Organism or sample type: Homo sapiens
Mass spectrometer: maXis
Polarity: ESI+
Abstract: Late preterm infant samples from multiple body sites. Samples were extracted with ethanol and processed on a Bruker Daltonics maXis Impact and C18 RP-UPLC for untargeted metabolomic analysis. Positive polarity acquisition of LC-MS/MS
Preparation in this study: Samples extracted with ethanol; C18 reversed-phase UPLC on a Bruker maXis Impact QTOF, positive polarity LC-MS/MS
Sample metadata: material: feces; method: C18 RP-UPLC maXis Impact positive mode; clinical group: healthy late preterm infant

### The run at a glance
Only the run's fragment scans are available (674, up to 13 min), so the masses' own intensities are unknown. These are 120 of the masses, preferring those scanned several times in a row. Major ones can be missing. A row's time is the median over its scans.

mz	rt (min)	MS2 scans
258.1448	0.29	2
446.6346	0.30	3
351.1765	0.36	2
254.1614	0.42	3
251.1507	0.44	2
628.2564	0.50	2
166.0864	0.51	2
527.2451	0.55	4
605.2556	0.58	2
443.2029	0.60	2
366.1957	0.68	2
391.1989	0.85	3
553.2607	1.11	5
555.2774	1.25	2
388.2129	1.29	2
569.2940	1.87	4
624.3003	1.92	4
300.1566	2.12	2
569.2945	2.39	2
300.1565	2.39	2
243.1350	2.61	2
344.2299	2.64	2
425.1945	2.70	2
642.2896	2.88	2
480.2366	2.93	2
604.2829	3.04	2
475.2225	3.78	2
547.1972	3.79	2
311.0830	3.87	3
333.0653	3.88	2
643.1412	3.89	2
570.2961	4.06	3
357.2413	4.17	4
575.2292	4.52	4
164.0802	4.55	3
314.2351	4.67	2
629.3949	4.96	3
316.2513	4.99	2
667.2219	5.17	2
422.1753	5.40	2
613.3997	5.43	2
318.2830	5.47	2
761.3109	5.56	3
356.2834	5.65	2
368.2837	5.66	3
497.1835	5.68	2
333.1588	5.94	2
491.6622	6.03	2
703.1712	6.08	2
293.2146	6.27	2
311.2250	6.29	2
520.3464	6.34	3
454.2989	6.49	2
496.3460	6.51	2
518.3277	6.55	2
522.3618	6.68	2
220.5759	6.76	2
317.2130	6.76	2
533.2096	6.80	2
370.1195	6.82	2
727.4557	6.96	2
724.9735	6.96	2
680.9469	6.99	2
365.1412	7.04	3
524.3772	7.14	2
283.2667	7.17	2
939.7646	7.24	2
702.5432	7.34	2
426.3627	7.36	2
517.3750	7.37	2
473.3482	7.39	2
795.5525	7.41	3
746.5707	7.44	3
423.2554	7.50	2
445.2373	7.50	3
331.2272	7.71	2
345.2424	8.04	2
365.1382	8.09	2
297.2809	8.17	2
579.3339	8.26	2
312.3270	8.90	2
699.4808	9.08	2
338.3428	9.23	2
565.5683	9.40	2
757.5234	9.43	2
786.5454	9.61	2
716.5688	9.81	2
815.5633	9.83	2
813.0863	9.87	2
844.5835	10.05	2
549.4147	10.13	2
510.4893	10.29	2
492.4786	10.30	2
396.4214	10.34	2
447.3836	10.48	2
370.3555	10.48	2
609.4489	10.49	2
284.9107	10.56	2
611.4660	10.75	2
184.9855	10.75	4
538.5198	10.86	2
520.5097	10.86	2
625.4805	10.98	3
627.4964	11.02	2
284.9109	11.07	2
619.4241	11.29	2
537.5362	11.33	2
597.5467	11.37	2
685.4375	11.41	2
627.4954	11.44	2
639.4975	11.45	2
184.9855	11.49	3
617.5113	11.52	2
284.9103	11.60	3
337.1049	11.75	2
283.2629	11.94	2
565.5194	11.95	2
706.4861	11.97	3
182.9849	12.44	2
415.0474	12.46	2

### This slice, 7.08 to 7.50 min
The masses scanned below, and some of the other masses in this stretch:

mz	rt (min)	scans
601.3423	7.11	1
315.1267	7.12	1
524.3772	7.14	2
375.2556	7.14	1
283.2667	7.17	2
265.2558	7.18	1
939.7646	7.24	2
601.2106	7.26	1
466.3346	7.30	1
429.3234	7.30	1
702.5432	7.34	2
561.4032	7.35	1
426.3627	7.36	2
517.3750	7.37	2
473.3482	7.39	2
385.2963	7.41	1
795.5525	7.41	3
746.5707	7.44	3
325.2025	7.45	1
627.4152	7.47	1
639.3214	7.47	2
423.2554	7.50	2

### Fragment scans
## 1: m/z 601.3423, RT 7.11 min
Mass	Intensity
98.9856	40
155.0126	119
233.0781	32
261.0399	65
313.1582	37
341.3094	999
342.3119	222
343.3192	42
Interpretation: Probably LPI 18:0, C27H53O12P, as [M+H]+. Estimated probability 0.77.
Peak assignments:
  341.3094 C21H41O3+
  343.3192 C21H43O3+

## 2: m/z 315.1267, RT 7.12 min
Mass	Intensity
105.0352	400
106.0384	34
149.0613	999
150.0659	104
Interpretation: [M+H]+ of C18H18O5; probably Diethylene glycol dibenzoate, O=C(OCCOCCOC(=O)c1ccccc1)c1ccccc1 or a near isomer. Estimated probability 0.89.
Candidates for C18H18O5 [M+H]+, with the chance of each:
  Diethylene glycol dibenzoate, O=C(OCCOCCOC(=O)c1ccccc1)c1ccccc1 (0.45)
  other (0.55)
Peak assignments:
  105.0352 C7H5O+
  149.0613 C9H9O2+

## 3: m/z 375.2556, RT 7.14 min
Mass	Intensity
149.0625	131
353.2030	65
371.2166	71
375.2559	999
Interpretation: Tentative composition C21H36NaO4+. This ion alone may not settle the call.

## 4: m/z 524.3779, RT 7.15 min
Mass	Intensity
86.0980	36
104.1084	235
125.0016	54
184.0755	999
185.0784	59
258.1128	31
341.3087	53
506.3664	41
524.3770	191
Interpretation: Composition C26H55NO7P+; not identified further. This scan alone may not settle the call. Estimated probability 0.97.
Peak assignments:
  104.1084 C5H14NO+
  125.0016 C2H6O4P+
  341.3087 C21H41O3+
  506.3664 C26H53NO6P+ loss of H2O
  524.3770 precursor

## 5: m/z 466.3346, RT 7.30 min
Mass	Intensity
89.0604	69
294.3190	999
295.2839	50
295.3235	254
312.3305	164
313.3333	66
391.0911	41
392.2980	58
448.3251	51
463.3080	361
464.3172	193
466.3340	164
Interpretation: Ion C23H49NO6P+, likely [M+H]+ of C23H48NO6P; structure open. Estimated probability 0.94.
Candidates for C23H48NO6P [M+H]+, with the chance of each:
  CCCCCCCCC=CCCCCCCCCNCCOP(=O)(O)OCC(O)CO (in silico) (0.09)
  other (0.91)
Peak assignments:
  294.3190 C20H40N+
  312.3305 C20H42NO+
  448.3251 C23H47NO5P+ loss of H2O
  466.3340 precursor

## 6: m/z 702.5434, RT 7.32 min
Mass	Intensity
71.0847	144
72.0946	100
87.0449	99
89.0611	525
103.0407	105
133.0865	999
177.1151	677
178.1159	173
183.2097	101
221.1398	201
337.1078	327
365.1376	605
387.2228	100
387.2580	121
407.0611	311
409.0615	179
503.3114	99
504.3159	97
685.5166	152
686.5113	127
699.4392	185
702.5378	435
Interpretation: Tentative composition C35H76NO12+. Estimated probability 0.63.
Peak assignments:
  71.0847 C5H11+
  87.0449 C4H7O2+
  89.0611 C4H9O2+
  103.0407 C4H7O3+
  133.0865 C6H13O3+
  183.2097 C13H27+
  221.1398 C10H21O5+
  387.2228 C16H35O10+
  503.3114 C22H47O12+
  685.5166 C35H73O12+ loss of NH3
  686.5113 C34H72NO12+ loss of CH4
  702.5378 precursor

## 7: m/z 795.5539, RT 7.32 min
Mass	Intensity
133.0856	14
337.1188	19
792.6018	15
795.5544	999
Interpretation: Tentative composition C39H80NaO14+. This ion alone may not settle the call.

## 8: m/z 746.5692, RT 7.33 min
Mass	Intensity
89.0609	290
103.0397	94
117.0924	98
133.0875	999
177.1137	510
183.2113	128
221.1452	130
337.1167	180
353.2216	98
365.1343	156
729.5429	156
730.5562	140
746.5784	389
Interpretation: Ion C37H80NO13+, likely [M+NH4]+ of C37H76O13; structure open. Estimated probability 0.87. Class: Organooxygen compounds.
Candidates for C37H76O13 [M+NH4]+, with the chance of each:
  CCCCCCCCCCCCCOCCOCCOCCOCCOCCOCCOCCOCCOCCOCCOCCOCCO (0.33)
  CC(C)CCCCCCCCCCOCCOCCOCCOCCOCCOCCOCCOCCOCCOCCOCCOCCO (0.06)
  other (0.61)
Peak assignments:
  89.0609 C4H9O2+
  103.0397 C4H7O3+
  117.0924 C6H13O2+
  133.0875 C6H13O3+
  177.1137 C8H17O4+
  183.2113 C13H27+
  729.5429 C37H77O13+ loss of NH3

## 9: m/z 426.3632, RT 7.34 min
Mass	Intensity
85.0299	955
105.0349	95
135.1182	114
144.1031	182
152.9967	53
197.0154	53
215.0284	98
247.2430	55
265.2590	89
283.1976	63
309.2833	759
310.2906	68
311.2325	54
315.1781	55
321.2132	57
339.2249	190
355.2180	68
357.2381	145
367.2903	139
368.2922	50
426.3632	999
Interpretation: Composition C25H48NO4+; not identified further. Estimated probability 0.93. Class: Fatty Acyls. This scan alone may not settle the call.
Peak assignments:
  85.0299 C4H5O2+
  105.0349 C7H5O+
  135.1182 C10H15+
  144.1031 C7H14NO2+
  247.2430 C18H31+
  309.2833 C20H37O2+
  426.3632 precursor

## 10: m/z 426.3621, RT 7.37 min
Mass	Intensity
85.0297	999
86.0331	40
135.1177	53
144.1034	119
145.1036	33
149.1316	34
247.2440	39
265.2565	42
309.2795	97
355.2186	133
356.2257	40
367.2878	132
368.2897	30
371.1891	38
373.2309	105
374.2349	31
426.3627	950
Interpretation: Composition C25H48NO4+; not identified further. Estimated probability 1.00. Class: Fatty Acyls.
Peak assignments:
  85.0297 C4H5O2+
  135.1177 C10H15+
  144.1034 C7H14NO2+
  265.2565 C18H33O+
  309.2795 C20H37O2+
  367.2878 C22H39O4+ loss of C3H9N
  426.3627 precursor

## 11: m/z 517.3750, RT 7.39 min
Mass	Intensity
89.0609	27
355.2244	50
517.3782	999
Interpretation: Composition C26H54NaO8+; not identified further. This ion alone may not settle the call.

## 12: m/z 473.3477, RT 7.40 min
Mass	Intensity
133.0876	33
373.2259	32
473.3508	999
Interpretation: Ion C24H50NaO7+, likely [M+Na]+ of C24H50O7; structure open. This scan alone may not settle the call. Estimated probability 0.77.
Candidates for C24H50O7 [M+Na]+, with the chance of each:
  Hexaethylene glycol monododecyl ether, CCCCCCCCCCCCOCCOCCOCCOCCOCCOCCO (0.33)
  other (0.67)

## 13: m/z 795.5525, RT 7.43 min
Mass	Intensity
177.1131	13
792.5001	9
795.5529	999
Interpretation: Ion C39H80NaO14+, likely [M+Na]+ of C39H80O14; structure open. This ion alone may not settle the call. Estimated probability 0.81.
Peak assignments:
  177.1131 C8H17O4+
  795.5529 precursor

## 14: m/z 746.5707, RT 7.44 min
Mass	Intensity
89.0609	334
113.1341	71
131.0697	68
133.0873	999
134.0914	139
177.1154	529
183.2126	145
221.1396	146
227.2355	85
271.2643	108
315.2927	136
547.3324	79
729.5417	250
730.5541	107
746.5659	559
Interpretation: Tentative composition C37H80NO13+. This scan alone may not settle the call. Estimated probability 0.79.
Peak assignments:
  89.0609 C4H9O2+
  113.1341 C8H17+
  131.0697 C6H11O3+
  133.0873 C6H13O3+
  183.2126 C13H27+
  221.1396 C10H21O5+
  227.2355 C15H31O+
  271.2643 C17H35O2+
  315.2927 C19H39O3+
  547.3324 C24H51O13+
  729.5417 C37H77O13+ loss of NH3
  746.5659 precursor

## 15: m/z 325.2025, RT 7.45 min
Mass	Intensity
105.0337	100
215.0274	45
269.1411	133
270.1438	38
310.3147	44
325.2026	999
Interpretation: Composition C16H30NaO5+; not identified further. This ion alone may not settle the call.

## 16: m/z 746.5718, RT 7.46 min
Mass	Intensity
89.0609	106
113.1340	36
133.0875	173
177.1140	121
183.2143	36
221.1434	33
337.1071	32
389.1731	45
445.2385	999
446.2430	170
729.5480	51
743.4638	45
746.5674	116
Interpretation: Tentative composition C37H80NO13+. Much of the strong signal is not assigned to this ion.

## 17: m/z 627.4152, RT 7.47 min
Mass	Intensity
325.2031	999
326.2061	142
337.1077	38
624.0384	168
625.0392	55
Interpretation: Tentative composition C32H60NaO10+. This scan alone may not settle the call. Estimated probability 0.74.

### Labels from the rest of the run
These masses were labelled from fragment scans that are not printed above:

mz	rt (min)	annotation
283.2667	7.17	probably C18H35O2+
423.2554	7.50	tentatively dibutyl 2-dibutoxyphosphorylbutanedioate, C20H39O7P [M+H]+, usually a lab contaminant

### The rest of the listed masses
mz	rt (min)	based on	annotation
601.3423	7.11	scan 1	likely LPI 18:0, C27H53O12P [M+H]+
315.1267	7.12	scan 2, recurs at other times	likely Diethylene glycol dibenzoate or an isomer, C18H18O5 [M+H]+, usually a lab contaminant (perhaps background, or a peak's tail)
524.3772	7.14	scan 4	probably C26H55NO7P+
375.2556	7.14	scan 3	tentatively C21H36NaO4+
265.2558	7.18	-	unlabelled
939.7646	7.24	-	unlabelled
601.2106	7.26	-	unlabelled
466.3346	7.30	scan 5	probably C23H48NO6P [M+H]+
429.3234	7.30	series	probably an ethoxylated polymer, in a series with steps of C2H4O
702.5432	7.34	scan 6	tentatively C35H76NO12+
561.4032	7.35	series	probably an ethoxylated polymer, in a series with steps of C2H4O
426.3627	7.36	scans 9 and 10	probably C25H48NO4+
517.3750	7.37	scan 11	probably C26H54NaO8+, in a PEG-type series, so probably a contaminant
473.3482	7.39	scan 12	probably C24H50O7 [M+Na]+, in a PEG-type series, so probably a contaminant
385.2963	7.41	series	probably an ethoxylated polymer, in a series with steps of C2H4O
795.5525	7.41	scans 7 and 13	probably C39H80O14 [M+Na]+
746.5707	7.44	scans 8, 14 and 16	probably C37H76O13 [M+NH4]+
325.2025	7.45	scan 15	probably C16H30NaO5+
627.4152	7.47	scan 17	tentatively C32H60NaO10+
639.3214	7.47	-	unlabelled